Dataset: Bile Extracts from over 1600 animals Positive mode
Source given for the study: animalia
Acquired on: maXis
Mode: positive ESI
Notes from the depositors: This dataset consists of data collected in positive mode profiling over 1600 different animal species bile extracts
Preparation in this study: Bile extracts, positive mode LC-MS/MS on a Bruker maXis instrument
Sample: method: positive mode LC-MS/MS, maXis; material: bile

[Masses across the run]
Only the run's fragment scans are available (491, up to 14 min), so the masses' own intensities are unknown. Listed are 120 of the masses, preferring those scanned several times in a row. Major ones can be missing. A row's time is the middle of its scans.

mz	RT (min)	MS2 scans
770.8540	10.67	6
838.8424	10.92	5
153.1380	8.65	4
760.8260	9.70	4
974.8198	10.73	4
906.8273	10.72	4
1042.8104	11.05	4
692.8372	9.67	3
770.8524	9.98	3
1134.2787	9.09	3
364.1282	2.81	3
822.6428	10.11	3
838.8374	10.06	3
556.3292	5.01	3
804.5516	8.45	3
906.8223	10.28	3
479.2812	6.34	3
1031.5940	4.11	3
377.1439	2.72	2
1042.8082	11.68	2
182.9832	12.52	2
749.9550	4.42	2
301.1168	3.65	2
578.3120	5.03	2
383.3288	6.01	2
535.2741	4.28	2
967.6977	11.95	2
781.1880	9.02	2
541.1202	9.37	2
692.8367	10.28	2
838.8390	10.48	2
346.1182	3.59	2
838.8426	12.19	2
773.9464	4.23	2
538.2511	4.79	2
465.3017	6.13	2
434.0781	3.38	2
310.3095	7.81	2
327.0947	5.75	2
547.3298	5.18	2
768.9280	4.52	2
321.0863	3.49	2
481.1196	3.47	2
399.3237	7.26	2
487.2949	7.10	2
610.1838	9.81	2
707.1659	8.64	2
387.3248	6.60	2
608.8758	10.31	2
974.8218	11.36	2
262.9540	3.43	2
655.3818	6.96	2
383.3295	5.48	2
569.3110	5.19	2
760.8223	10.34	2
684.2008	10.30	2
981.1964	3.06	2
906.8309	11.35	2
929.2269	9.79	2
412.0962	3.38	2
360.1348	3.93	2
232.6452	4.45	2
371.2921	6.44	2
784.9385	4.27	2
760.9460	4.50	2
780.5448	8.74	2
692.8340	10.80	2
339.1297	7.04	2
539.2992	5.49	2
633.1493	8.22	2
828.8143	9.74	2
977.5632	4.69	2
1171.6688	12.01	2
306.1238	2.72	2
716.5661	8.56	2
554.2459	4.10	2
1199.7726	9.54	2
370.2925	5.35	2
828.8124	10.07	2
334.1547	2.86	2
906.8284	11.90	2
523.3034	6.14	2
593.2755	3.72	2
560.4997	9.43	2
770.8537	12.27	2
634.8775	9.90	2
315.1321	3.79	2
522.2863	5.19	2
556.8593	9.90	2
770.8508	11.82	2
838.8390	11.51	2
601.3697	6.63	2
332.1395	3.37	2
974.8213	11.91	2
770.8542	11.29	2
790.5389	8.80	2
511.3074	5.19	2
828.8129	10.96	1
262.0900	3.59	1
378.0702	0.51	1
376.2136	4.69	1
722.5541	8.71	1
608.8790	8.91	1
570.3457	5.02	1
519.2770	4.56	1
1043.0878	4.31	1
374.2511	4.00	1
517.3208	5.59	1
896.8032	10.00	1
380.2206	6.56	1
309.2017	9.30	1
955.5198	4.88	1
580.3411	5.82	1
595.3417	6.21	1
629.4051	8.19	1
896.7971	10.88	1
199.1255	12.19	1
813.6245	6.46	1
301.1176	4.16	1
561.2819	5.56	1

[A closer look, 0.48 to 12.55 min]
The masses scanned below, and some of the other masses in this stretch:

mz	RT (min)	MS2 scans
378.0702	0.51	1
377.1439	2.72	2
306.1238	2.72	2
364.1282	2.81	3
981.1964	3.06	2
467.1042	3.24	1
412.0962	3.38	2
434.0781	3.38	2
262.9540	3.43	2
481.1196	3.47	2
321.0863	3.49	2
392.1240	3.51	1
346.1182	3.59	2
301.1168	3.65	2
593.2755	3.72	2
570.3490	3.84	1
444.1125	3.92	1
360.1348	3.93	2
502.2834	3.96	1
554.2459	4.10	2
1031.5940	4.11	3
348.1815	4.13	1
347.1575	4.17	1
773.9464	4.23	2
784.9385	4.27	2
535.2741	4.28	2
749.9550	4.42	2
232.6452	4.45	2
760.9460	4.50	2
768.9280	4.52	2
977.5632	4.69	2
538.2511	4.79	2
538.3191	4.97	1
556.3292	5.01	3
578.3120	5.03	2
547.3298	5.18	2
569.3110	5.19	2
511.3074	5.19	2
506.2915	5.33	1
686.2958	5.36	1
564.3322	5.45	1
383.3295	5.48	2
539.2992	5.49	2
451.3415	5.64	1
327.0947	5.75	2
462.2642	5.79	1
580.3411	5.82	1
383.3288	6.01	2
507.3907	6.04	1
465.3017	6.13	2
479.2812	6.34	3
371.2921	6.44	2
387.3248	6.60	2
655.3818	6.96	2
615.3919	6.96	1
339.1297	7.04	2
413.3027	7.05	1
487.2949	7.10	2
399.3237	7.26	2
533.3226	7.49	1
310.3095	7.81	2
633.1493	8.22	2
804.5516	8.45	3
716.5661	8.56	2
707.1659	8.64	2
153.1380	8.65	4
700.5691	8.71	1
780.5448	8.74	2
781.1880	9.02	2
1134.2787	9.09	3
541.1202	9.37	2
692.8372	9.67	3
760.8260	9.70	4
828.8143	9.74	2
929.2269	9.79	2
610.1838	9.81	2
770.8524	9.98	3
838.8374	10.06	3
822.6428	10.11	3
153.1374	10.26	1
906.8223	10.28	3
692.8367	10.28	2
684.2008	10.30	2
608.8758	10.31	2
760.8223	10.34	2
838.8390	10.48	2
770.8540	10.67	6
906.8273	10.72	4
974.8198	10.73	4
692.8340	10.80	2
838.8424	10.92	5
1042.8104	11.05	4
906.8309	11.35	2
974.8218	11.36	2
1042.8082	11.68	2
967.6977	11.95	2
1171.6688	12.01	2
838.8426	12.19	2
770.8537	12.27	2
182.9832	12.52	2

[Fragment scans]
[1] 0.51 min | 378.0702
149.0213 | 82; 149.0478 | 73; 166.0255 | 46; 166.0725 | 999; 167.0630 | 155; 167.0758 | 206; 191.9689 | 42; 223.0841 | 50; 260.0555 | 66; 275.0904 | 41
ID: Not annotated.

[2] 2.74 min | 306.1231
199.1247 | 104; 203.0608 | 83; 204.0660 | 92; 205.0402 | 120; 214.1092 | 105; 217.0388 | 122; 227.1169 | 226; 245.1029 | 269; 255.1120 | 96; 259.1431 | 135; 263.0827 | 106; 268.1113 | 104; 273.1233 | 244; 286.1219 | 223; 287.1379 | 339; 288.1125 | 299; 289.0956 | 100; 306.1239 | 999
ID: Ion formula probably C15H17FN3O3+. (p = 0.76). Likely class: Quinolines and derivatives.
Peaks: 204.0660: C11H10NO3+; 205.0402: C10H6FN2O2+; 217.0388: C11H6FN2O2+ (C4H11NO lost); 263.0827: C13H12FN2O3+ (C2H5N lost); 268.1113: C12H15FN3O3+ (C3H2 lost); 273.1233: C15H17N2O3+ (FN lost); 288.1125: C15H15FN3O2+ (H2O lost); 289.0956: C15H14FN2O3+ (NH3 lost); 306.1239: C15H17FN3O3+ (precursor)

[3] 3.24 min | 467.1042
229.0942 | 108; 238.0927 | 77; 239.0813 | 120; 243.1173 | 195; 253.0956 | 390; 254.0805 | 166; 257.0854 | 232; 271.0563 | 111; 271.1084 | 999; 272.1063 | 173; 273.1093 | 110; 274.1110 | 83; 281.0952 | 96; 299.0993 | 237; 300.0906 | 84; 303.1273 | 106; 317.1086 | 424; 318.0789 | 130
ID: Ranked ion formulas (unconfirmed): C19H23N4O6S2+ 0.08.

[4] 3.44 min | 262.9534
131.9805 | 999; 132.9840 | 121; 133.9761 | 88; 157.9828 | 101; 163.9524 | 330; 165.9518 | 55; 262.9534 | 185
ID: Likely inorganic or metal-containing ion. (p = 0.80)

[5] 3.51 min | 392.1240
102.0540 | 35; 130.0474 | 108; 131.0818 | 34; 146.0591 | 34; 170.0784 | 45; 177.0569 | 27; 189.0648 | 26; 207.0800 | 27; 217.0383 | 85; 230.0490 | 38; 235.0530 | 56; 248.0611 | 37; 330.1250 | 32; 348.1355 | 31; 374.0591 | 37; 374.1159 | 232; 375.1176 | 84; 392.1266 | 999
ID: Precursor loses H2O to 374.1159, CO2 to 348.1355. Small ions: 102.0540 C4H8NO2+.

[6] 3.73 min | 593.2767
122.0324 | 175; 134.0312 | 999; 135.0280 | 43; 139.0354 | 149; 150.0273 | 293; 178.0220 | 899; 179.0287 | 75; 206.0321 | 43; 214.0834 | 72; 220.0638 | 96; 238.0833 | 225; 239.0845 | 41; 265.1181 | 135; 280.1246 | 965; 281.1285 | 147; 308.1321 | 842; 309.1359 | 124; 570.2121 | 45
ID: Ion formula probably C29H46NaO9S+. Another ion of the same compound would help confirm this. (p = 0.76).
Peaks: 135.0280: C4H7O5+; 139.0354: C5H8NaO3+; 265.1181: C16H18NaO2+

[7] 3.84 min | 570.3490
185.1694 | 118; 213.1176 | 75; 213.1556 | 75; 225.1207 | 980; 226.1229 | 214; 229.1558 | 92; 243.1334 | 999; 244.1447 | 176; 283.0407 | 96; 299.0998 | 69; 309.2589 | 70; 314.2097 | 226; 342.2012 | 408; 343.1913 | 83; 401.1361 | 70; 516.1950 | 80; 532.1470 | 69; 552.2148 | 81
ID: Ion formula probably C26H52NO12+. Another ion of the same compound would help confirm this.

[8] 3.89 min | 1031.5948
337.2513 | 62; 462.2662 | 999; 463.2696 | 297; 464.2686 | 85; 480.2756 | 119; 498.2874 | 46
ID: Ion formula C52H91N2O14S2+; adduct and structure open. (p = 1.00) Likely class: Steroids and steroid derivatives.

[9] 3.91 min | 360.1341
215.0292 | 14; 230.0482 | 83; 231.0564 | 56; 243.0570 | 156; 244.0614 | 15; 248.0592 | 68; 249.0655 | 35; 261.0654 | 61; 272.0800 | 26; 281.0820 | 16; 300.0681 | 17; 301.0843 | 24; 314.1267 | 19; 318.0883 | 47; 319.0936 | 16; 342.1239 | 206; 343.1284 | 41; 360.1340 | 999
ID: [M+H]+ of C18H18FN3O4; a weak lead is O=CN1CCN(c2cc3c(cc2F)c(=O)c(C(=O)O)cn3C2CC2)CC1 or something close to it. (p = 0.52). Likely class: Quinolines and derivatives.
Candidates for C18H18FN3O4 [M+H]+, with the chance of each: O=CN1CCN(c2cc3c(cc2F)c(=O)c(C(=O)O)cn3C2CC2)CC1, p=27%; CN1CCN(c2cc3c(cc2F)c(=O)c(C(=O)O)cn3C2CC2)CC1=O, p=24%; O=C1CCN(c2cc3c(cc2F)c(=O)c(C(=O)O)cn3C2CC2)CCN1, p=9%; other, p=40%
Peaks: 281.0820: C17H13O4+ (CH6FN3 lost); 300.0681: C16H11FNO4+ (C2H8N2 lost); 301.0843: C17H14FO4+ (CH5N3 lost); 318.0883: C15H13FN3O4+ (C3H6 lost); 342.1239: C18H17FN3O3+ (H2O lost); 360.1340: C18H19FN3O4+ (precursor)

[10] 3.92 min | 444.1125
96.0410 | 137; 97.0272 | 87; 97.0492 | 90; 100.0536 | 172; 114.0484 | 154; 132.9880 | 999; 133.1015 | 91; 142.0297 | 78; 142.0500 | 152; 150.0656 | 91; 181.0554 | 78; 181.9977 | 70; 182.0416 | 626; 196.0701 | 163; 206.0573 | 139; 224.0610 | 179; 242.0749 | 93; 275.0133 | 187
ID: Small ions: 133.1015 C10H13+, 97.0492 C3H5N4+.

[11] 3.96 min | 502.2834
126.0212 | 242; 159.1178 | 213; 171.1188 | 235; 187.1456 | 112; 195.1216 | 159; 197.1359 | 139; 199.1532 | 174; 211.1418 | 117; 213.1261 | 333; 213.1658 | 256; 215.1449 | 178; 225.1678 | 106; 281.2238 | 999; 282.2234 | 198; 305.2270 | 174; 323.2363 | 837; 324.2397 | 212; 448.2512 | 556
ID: [M+H]+ of C25H43NO7S; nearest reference CC(CC(=O)NCCS(=O)(=O)O)C1CCC2C3C(O)CC4CC(O)CCC4(C)C3CC(O)C12C, or a close isomer.
Peaks: 126.0212: C2H8NO3S+; 159.1178: C12H15+; 171.1188: C10H19S+; 197.1359: C12H21S+; 213.1261: C15H17O+; 213.1658: C13H25S+; 215.1449: C12H23OS+; 225.1678: C14H25S+; 282.2234: C17H32NS+; 323.2363: C23H31O+; 448.2512: C25H38NO4S+ (3 H2O lost)

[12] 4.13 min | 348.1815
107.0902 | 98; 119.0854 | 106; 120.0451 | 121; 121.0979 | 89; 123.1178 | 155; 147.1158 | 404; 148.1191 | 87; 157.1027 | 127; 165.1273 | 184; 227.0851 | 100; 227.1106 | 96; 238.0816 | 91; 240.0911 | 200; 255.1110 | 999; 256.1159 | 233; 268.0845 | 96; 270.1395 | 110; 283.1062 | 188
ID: Small ions: 123.1178 C9H15+, 119.0854 C9H11+.

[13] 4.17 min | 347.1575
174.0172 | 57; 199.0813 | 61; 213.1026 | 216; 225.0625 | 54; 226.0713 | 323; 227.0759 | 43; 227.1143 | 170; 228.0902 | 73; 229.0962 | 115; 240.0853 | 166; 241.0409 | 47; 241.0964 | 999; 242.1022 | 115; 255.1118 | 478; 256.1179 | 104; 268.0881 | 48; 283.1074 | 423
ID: Likely formula C18H22N2O5 ([M+H]+, ion C18H23N2O5+). (p = 0.92).
Peaks: 213.1026: C13H13N2O+; 226.0713: C10H12NO5+; 229.0962: C13H13N2O2+; 240.0853: C11H14NO5+; 241.0964: C14H13N2O2+; 255.1118: C15H15N2O2+ (C3H8O3 lost); 283.1074: C16H15N2O3+

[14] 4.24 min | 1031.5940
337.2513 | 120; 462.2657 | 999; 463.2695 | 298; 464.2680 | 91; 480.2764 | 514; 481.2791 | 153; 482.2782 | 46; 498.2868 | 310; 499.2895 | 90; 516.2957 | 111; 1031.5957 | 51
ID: Ion formula C52H91N2O14S2+; adduct and structure open. (p = 1.00) Likely class: Steroids and steroid derivatives.

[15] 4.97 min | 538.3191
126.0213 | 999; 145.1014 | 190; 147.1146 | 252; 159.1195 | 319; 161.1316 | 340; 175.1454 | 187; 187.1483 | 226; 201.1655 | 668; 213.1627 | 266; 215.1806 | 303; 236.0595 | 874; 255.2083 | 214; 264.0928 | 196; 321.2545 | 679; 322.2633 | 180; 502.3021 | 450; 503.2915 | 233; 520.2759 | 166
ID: Ion formula C29H48NO6S+; adduct and structure open. (p = 0.99). Likely class: Steroids and steroid derivatives.
Peaks: 126.0213: C2H8NO3S+; 145.1014: C11H13+; 159.1195: C9H19S+; 161.1316: C12H17+; 187.1483: C14H19+; 201.1655: C12H25S+; 213.1627: C16H21+; 236.0595: C8H14NO5S+; 255.2083: C19H27+; 321.2545: C24H33+; 502.3021: C29H44NO4S+ (2 H2O lost)

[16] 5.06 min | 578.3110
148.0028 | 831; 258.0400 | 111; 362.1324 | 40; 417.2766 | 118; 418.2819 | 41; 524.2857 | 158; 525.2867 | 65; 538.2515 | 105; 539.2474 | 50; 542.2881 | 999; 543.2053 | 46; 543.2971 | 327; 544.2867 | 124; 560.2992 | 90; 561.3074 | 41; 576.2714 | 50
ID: Level 3: related to the [M+Na]+ ion of Taurodeoxycholic acid, CC(CCC(=O)NCCS(=O)(=O)O)C1CCC2C3CCC4CC(O)CCC4(C)C3CC(O)C12C, with +C3H4O (+56.0262 Da). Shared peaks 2, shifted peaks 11. That gives C29H49NO7S ([M+Na]+). Treat the relationship as a lead only.
Peaks: 560.2992: C29H47NNaO6S+ (H2O lost)

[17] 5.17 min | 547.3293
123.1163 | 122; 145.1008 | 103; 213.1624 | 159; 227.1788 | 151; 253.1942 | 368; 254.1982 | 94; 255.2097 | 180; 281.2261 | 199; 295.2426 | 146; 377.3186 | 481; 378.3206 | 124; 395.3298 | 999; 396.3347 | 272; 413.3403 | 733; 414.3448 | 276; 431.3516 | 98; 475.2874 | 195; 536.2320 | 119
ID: Level 3: related to the [M+H]+ ion of a known compound, CC(CCCC(C)(O)COS(=O)(=O)O)C1CCC2C3C(O)CC4CC(O)CCC4(C)C3CC(O)C12C, with +CH2 (+14.0157 Da). (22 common, 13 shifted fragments) That gives C28H50O8S ([M+H]+). Probably one more CH2 (methylated form or homolog); the site is not known. The scaffold is a hypothesis.
Peaks: 123.1163: C9H15+; 145.1008: C11H13+; 213.1624: C16H21+; 227.1788: C17H23+; 253.1942: C19H25+; 255.2097: C19H27+; 281.2261: C21H29+; 395.3298: C25H47OS+; 413.3403: C25H49O2S+; 431.3516: C25H51O3S+; 475.2874: C28H43O4S+

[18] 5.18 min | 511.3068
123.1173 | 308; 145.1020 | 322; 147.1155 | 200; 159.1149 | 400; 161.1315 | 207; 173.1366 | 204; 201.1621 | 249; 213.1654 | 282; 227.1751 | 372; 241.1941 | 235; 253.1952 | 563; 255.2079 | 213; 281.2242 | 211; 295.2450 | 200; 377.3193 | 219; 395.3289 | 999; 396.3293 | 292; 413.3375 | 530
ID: Appears at about the same time as scan 17, and the two masses fit one molecule, C28H50O8S, as [M+H]+ there and [M+H-2H2O]+ here. The ion is then C28H47O6S+.
Peaks: 123.1173: C9H15+; 145.1020: C11H13+; 147.1155: C11H15+; 161.1315: C12H17+; 173.1366: C10H21S+; 201.1621: C15H21+; 241.1941: C18H25+; 253.1952: C19H25+; 255.2079: C19H27+; 281.2242: C21H29+; 295.2450: C19H35S+; 377.3193: C25H45S+; 413.3375: C28H45O2+ (H2O4S lost)

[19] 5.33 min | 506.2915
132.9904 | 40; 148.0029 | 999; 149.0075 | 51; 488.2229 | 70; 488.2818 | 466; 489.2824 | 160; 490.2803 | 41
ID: Level 3: C26H45NO5S | [M+Na]+ | Taurolithocholic acid or isomer | CC(CCC(=O)NCCS(=O)(=O)O)C1CCC2C3CCC4CC(O)CCC4(C)C3CCC12C Ambiguous: CC(CCC(=O)NCCS(=O)(=O)O)C1CCC2C3CCC4CCCCC4(C)C3CC(O)C12C fits too. Belongs to Lipids and lipid-like molecules > Steroids and steroid derivatives.
Peaks: 488.2818: C26H43NNaO4S+ (H2O lost)

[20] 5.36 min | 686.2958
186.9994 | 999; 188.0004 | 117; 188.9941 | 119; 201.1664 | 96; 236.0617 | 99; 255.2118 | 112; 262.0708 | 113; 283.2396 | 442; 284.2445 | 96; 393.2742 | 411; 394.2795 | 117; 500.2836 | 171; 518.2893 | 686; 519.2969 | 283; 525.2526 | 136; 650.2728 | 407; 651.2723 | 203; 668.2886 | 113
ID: Precursor loses H2O to 668.2886, 2 H2O to 650.2728.

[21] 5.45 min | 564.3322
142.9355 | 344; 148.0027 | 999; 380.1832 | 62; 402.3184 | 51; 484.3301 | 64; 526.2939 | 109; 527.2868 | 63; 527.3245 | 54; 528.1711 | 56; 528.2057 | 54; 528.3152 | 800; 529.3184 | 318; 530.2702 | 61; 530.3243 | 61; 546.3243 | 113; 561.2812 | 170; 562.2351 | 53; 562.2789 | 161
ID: Likely formula C29H51NO6S ([M+Na]+, ion C29H51NNaO6S+). (p = 0.94). Likely class: Steroids and steroid derivatives.
Candidates for C29H51NO6S [M+Na]+, with the chance of each: 3alpha,7alpha-dihydroxy-5beta-cholestan-26-oyl taurine, CC(CCCC(C)C1CCC2C3C(O)CC4CC(O)CCC4(C)C3CCC12C)C(=O)NCCS(=O)(=O)O, p=10%; CC(C)OC1CCC2(C)C(C1)CC(O)C1C2CCC2(C)C(C(C)CCC(=O)NCCS(=O)(=O)O)CCC12, p=3%; other, p=87%
Peaks: 380.1832: C18H31NNaO4S+; 546.3243: C29H49NNaO5S+ (H2O lost)

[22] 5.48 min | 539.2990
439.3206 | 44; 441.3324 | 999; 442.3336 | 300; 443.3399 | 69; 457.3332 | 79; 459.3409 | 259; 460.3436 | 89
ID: Likely formula C27H48O7S ([M+Na]+, ion C27H48NaO7S+). (p = 0.98). Likely class: Steroids and steroid derivatives.
Peaks: 441.3324: C27H46NaO3+ (H2O4S lost); 459.3409: C27H48NaO4+ (SO3 lost)

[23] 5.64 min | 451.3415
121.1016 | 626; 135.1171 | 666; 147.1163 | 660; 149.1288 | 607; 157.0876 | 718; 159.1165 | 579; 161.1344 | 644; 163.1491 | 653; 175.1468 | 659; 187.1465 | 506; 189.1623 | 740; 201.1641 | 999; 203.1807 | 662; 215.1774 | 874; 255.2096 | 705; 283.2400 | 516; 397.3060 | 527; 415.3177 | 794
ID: [M+H]+ of C27H46O5; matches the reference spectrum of CC(CCC(O)C(C)C(=O)O)C1CCC2C3C(O)CC4CC(O)CCC4(C)C3CCC12C. Regioisomers cannot be ruled out by MS2.
Peaks: 121.1016: C9H13+; 135.1171: C10H15+; 147.1163: C11H15+; 159.1165: C12H15+; 163.1491: C12H19+; 175.1468: C13H19+; 187.1465: C14H19+; 189.1623: C14H21+; 201.1641: C15H21+; 203.1807: C15H23+; 215.1774: C16H23+; 397.3060: C27H41O2+ (3 H2O lost); 415.3177: C27H43O3+ (2 H2O lost)

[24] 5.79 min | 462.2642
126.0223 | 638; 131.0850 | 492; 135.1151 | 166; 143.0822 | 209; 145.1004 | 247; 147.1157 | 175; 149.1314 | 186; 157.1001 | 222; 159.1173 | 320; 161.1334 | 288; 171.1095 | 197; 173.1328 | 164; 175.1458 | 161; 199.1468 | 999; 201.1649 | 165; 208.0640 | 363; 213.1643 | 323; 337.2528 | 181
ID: Ion formula probably C26H40NO4S+. (p = 0.64).
Peaks: 126.0223: C2H8NO3S+; 131.0850: C10H11+; 135.1151: C10H15+; 145.1004: C11H13+; 147.1157: C11H15+; 149.1314: C11H17+; 157.1001: C12H13+; 159.1173: C12H15+; 161.1334: C12H17+; 173.1328: C13H17+; 199.1468: C15H19+; 208.0640: C7H14NO4S+; 213.1643: C16H21+

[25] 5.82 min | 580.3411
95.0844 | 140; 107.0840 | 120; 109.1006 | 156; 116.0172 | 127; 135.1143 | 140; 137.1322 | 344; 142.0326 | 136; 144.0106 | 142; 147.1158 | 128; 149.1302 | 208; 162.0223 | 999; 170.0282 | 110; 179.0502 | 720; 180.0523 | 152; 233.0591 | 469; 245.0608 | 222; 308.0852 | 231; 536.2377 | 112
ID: [M+H]+ of C30H49N3O6S; a weak lead is CC(C)=CCCC(C)=CCCC(C)=CCCC(C)=CCSCC(NC(=O)CCC(N)C(=O)O)C(=O)NCC(=O)O or something close to it. (p = 0.59). Likely class: Carboxylic acids and derivatives.
Peaks: 95.0844: C7H11+; 107.0840: C8H11+; 109.1006: C8H13+; 116.0172: C4H6NOS+; 137.1322: C10H17+; 142.0326: C6H8NOS+; 144.0106: C5H6NO2S+; 147.1158: C11H15+; 162.0223: C5H8NO3S+; 170.0282: C7H8NO2S+; 179.0502: C13H7O+

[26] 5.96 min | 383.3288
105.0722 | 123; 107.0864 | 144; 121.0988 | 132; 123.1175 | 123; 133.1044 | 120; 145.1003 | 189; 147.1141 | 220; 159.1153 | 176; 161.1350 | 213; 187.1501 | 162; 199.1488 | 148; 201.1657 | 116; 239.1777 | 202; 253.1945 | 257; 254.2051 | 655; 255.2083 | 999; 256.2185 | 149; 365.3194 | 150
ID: Ion formula C27H43O+; adduct and structure open. (p = 1.00). Likely class: Steroids and steroid derivatives.
Peaks: 107.0864: C8H11+; 123.1175: C9H15+; 145.1003: C11H13+; 159.1153: C12H15+; 199.1488: C15H19+; 239.1777: C18H23+; 253.1945: C19H25+; 255.2083: C19H27+; 365.3194: C27H41+ (H2O lost)

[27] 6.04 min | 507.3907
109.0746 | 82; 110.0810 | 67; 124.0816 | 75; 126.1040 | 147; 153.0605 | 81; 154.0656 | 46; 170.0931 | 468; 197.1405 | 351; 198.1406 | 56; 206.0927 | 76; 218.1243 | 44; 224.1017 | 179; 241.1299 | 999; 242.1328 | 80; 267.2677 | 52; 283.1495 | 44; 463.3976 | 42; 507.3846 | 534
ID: Likely CCCCCCCCCCCCCCCCCC(=O)NCCC(=O)NC(Cc1cncn1C)C(=O)O or a close isomer (C28H50N4O4, [M+H]+). (p = 0.74). Likely class: Carboxylic acids and derivatives.
Peaks: 109.0746: C6H9N2+; 154.0656: C11H8N+; 170.0931: C7H12N3O2+; 197.1405: C9H17N4O+; 206.0927: C10H12N3O2+; 224.1017: C10H14N3O3+; 241.1299: C10H17N4O3+; 267.2677: C18H35O+; 463.3976: C27H51N4O2+ (CO2 lost); 507.3846: C28H51N4O4+ (precursor)

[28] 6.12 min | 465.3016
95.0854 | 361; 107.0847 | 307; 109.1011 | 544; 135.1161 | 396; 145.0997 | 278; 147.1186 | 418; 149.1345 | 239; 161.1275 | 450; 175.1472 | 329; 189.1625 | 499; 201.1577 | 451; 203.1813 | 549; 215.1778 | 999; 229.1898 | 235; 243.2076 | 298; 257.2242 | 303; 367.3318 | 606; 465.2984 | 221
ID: Level 3: related to the [M+H-2H2O]+ ion of 5beta-Cholestane-3alpha,7alpha,26-triol, CC(CO)CCCC(C)C1CCC2C3C(O)CC4CC(O)CCC4(C)C3CCC12C, with +O3S (+79.9568 Da). 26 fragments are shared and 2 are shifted. That gives C27H45O4S+. The link is tentative.
Peaks: 95.0854: C7H11+; 107.0847: C8H11+; 109.1011: C8H13+; 135.1161: C10H15+; 145.0997: C11H13+; 147.1186: C8H19S+; 175.1472: C13H19+; 189.1625: C14H21+; 203.1813: C12H27S+; 215.1778: C16H23+; 257.2242: C19H29+; 465.2984: C27H45O4S+ (precursor)

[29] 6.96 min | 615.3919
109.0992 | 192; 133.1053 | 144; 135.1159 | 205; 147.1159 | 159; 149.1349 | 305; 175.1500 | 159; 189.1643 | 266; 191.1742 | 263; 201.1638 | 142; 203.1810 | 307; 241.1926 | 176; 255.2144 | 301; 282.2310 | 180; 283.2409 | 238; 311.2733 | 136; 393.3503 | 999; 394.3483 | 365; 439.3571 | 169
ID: Ion formula probably C36H55O8+. This scan alone may not settle the call. (p = 0.75).
Peaks: 135.1159: C10H15+; 147.1159: C11H15+; 189.1643: C14H21+; 201.1638: C15H21+; 203.1810: C15H23+; 241.1926: C18H25+; 283.2409: C21H31+; 311.2733: C23H35+; 393.3503: C29H45+; 439.3571: C30H47O2+

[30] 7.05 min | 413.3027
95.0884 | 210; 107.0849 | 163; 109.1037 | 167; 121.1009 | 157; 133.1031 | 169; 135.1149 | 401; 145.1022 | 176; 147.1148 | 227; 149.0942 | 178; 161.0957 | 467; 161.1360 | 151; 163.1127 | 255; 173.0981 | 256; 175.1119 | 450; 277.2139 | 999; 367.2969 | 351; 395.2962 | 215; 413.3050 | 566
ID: Ion formula C27H41O3+; adduct and structure open. (p = 1.00). Likely class: Steroids and steroid derivatives.
Candidates, with the chance of each: CC(CCCC(C)C1CCC2C3C=CC4=CC(=O)CCC4(C)C3CCC12C)C(=O)O as [M+H]+ (in silico), p=13%; 3beta-hydroxycholest-5-en-7-one-26-oate, CC(CCCC(C)C1CCC2C3C(=O)C=C4CC(O)CCC4(C)C3CCC12C)C(=O)O as [M+H-H2O]+, p=12%; other, p=75%
Peaks: 107.0849: C8H11+; 121.1009: C9H13+; 145.1022: C11H13+; 161.0957: C11H13O+; 163.1127: C11H15O+; 175.1119: C12H15O+; 277.2139: C18H29O2+; 367.2969: C26H39O+ (CH2O2 lost); 395.2962: C27H39O2+ (H2O lost); 413.3050: C27H41O3+ (precursor)

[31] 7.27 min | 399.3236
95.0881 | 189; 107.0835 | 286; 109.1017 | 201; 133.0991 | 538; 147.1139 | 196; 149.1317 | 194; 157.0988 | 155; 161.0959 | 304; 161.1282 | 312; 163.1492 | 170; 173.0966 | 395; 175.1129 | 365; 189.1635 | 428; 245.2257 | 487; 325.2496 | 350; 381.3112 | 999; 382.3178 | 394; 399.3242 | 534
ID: Ion formula C27H43O2+; adduct and structure open. (p = 1.00). Likely class: Steroids and steroid derivatives.
Candidates, with the chance of each: CC(CCCC(C)(C)O)C1CCC2C3CC=C4CC(=O)C=CC4(C)C3CCC12C as [M+H]+, p=29%; CC(C)C(O)CCC(C)C1CCC2C3C=CC4=CC(=O)CCC4(C)C3CCC12C as [M+H]+, p=11%; 9,10-seco-5,7,10(19),22-cholestatetraene-1,3-diol, C=C1C(=CC=C2CCCC3(C)C2CCC3C(C)C=CCC(C)C)CC(O)CC1O as [M+H]+, p=6%; C=C(C)CCCC(C)C1CCC2C3C(O)CC4=CC(=O)CCC4(C)C3CCC12C as [M+H]+, p=3%; 7alpha,24-dihydroxycholest-4-en-3-one, CC(C)C(O)CCC(C)C1CCC2C3C(O)CC4=CC(=O)CCC4(C)C3CCC12C as [M+H-H2O]+, p=3%; other, p=48%
Peaks: 109.1017: C8H13+; 149.1317: C11H17+; 161.0959: C11H13O+; 163.1492: C12H19+; 173.0966: C12H13O+; 175.1129: C12H15O+; 189.1635: C14H21+; 245.2257: C18H29+; 325.2496: C23H33O+ (C4H10O lost); 381.3112: C27H41O+ (H2O lost); 399.3242: C27H43O2+ (precursor)

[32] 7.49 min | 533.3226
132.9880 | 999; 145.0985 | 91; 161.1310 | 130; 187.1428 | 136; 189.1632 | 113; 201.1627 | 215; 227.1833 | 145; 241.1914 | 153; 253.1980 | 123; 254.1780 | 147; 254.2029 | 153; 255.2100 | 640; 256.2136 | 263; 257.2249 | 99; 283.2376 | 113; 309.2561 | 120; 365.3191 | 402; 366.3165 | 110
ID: Ion formula probably C26H49N2O7S+. Another ion of the same compound would help confirm this. (p = 0.57).
Peaks: 132.9880: C2HN2O5+; 145.0985: C6H13N2O2+; 161.1310: C12H17+; 187.1428: C9H19N2O2+; 189.1632: C14H21+; 201.1627: C15H21+; 227.1833: C14H27S+; 241.1914: C13H25N2O2+; 253.1980: C16H29S+; 255.2100: C19H27+; 257.2249: C19H29+; 283.2376: C16H31N2O2+; 365.3191: C22H41N2O2+; 366.3165: C23H44NS+

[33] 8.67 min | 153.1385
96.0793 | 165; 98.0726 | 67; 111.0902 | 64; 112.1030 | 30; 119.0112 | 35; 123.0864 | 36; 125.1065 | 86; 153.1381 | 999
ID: Ion formula C9H17N2+; adduct and structure open. (p = 1.00). Likely class: Azepanes.
Peaks: 96.0793: C6H10N+ (C3H7N lost); 111.0902: C6H11N2+ (C3H6 lost); 125.1065: C7H13N2+ (C2H4 lost); 153.1381: C9H17N2+ (precursor)

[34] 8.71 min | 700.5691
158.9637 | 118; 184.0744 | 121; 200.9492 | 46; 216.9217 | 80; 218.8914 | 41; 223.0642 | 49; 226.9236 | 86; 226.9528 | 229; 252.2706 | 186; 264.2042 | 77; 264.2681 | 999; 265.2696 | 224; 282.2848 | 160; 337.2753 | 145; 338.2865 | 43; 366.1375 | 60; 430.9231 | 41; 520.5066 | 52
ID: Lipid: HexCer 18:1;O2/16:0 (C40H77NO8, [M+H]+). Double-bond positions are not determined.
Peaks: 252.2706: C17H34N+; 264.2681: C18H34N+; 337.2753: C21H37O3+; 338.2865: C24H36N+; 520.5066: C34H66NO2+

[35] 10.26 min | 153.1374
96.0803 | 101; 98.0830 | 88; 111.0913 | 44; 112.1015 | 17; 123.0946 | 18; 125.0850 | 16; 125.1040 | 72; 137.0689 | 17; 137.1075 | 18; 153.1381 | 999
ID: Ion formula C9H17N2+; adduct and structure open. (p = 1.00). Likely class: Azepanes.
Peaks: 96.0803: C6H10N+ (C3H7N lost); 111.0913: C6H11N2+ (C3H6 lost); 137.1075: C8H13N2+ (CH4 lost); 153.1381: C9H17N2+ (precursor)

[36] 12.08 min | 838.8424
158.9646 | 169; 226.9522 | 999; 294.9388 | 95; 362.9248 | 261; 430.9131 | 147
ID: Likely salt cluster ion. (p = 0.89)

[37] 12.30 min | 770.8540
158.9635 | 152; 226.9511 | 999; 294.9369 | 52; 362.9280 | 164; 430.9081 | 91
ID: Likely salt cluster ion. This scan alone may not settle the call. (p = 0.88)

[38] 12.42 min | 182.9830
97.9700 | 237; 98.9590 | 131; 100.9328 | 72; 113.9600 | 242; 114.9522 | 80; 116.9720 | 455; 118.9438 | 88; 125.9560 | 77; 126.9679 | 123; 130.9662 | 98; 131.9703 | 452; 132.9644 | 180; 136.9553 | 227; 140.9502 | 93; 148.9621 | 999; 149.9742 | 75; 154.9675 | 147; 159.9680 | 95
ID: Likely inorganic or metal-containing ion. This scan alone may not settle the call. (p = 0.75)

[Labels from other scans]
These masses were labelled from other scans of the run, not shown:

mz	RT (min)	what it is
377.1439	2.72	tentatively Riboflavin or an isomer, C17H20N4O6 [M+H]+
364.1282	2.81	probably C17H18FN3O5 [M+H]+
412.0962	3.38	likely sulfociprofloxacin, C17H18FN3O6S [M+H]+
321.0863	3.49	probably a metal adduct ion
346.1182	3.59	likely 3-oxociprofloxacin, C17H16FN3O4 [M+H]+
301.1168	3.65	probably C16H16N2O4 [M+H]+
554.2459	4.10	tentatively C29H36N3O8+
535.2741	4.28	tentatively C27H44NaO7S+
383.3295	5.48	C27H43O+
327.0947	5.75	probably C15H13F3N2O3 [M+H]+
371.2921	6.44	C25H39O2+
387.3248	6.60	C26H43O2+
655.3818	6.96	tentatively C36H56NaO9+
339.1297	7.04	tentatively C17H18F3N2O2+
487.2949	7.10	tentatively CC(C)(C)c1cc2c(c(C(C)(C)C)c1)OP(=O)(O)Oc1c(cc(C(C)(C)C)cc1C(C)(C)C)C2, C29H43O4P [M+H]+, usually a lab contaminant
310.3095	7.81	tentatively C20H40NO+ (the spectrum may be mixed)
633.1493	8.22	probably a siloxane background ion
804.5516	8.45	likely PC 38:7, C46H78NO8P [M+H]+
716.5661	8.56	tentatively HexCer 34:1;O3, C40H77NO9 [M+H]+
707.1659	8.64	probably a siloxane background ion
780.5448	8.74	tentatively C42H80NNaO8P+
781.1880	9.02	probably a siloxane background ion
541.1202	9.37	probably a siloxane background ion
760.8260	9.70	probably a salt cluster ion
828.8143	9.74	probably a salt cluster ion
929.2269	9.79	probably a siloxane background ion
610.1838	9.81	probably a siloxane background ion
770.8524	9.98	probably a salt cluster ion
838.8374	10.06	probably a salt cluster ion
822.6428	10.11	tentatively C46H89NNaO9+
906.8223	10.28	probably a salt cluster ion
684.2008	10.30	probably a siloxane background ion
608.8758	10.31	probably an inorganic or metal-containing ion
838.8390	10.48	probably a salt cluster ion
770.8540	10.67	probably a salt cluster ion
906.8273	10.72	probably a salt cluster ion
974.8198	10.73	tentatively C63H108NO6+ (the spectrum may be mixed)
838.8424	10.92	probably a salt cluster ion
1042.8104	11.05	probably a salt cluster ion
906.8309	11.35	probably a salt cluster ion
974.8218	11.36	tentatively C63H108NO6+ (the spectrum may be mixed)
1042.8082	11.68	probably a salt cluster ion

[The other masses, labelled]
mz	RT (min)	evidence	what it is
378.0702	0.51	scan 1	unknown
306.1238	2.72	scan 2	tentatively C15H17FN3O3+
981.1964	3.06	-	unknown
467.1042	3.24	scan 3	unknown
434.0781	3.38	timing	probably [M+Na]+ of the molecule that gives 412.0962 (likely sulfociprofloxacin)
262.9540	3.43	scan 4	probably an inorganic or metal-containing ion
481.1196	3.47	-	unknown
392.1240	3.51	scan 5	unknown
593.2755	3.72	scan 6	tentatively C29H46NaO9S+
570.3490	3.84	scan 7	tentatively C26H52NO12+
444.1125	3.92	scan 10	unknown
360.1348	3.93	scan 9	tentatively O=CN1CCN(c2cc3c(cc2F)c(=O)c(C(=O)O)cn3C2CC2)CC1 or an isomer, C18H18FN3O4 [M+H]+
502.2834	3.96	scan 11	tentatively CC(CC(=O)NCCS(=O)(=O)O)C1CCC2C3C(O)CC4CC(O)CCC4(C)C3CC(O)C12C or an isomer, C25H43NO7S [M+H]+
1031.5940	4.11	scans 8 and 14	C52H91N2O14S2+
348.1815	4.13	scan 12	unknown
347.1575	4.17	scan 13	probably C18H22N2O5 [M+H]+
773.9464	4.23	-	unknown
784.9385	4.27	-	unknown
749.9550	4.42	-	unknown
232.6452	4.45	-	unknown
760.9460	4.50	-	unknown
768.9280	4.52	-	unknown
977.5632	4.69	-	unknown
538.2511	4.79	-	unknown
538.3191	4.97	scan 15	C29H48NO6S+
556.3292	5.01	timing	probably [M+H]+ of the molecule that gives 578.3120 (C29H49NO7S)
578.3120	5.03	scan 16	probably C29H49NO7S [M+Na]+
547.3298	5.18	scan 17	probably C28H50O8S [M+H]+
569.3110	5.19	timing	probably [M+Na]+ of the molecule that gives 547.3298 (C28H50O8S)
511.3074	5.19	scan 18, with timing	probably [M+H-2H2O]+ of the molecule that gives 547.3298 (C28H50O8S)
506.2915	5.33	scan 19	tentatively Taurolithocholic acid or an isomer, C26H45NO5S [M+Na]+
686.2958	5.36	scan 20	unknown
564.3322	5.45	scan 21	probably C29H51NO6S [M+Na]+
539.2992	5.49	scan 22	probably C27H48O7S [M+Na]+
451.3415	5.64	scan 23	putatively CC(CCC(O)C(C)C(=O)O)C1CCC2C3C(O)CC4CC(O)CCC4(C)C3CCC12C, C27H46O5 [M+H]+
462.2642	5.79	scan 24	tentatively C26H40NO4S+
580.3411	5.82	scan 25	tentatively CC(C)=CCCC(C)=CCCC(C)=CCCC(C)=CCSCC(NC(=O)CCC(N)C(=O)O)C(=O)NCC(=O)O or an isomer, C30H49N3O6S [M+H]+
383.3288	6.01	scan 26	C27H43O+
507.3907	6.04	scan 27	likely CCCCCCCCCCCCCCCCCC(=O)NCCC(=O)NC(Cc1cncn1C)C(=O)O or an isomer, C28H50N4O4 [M+H]+
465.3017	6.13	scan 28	C27H45O4S+
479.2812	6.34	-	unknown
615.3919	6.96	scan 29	tentatively C36H55O8+
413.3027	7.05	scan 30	C27H41O3+
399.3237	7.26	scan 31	C27H43O2+
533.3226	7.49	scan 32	tentatively C26H49N2O7S+
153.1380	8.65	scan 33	C9H17N2+
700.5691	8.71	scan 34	HexCer 18:1;O2/16:0, C40H77NO8 [M+H]+
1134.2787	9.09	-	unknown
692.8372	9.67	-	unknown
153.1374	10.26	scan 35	C9H17N2+
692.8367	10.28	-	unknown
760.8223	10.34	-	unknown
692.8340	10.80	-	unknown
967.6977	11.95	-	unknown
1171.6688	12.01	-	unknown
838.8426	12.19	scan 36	probably a salt cluster ion
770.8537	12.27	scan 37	probably a salt cluster ion
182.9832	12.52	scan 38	probably an inorganic or metal-containing ion

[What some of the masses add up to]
- At 3.38 min, 2 masses probably come from one molecule, likely sulfociprofloxacin (C17H18FN3O6S): 412.0962 [M+H]+ and 434.0781 [M+Na]+.
- At 5.03 min, 2 masses probably come from one molecule, C29H49NO7S: 578.3120 [M+Na]+ and 556.3292 [M+H]+.
- At 5.18 min, 3 masses probably come from one molecule, C28H50O8S: 547.3298 [M+H]+, 569.3110 [M+Na]+ and 511.3074 [M+H-2H2O]+.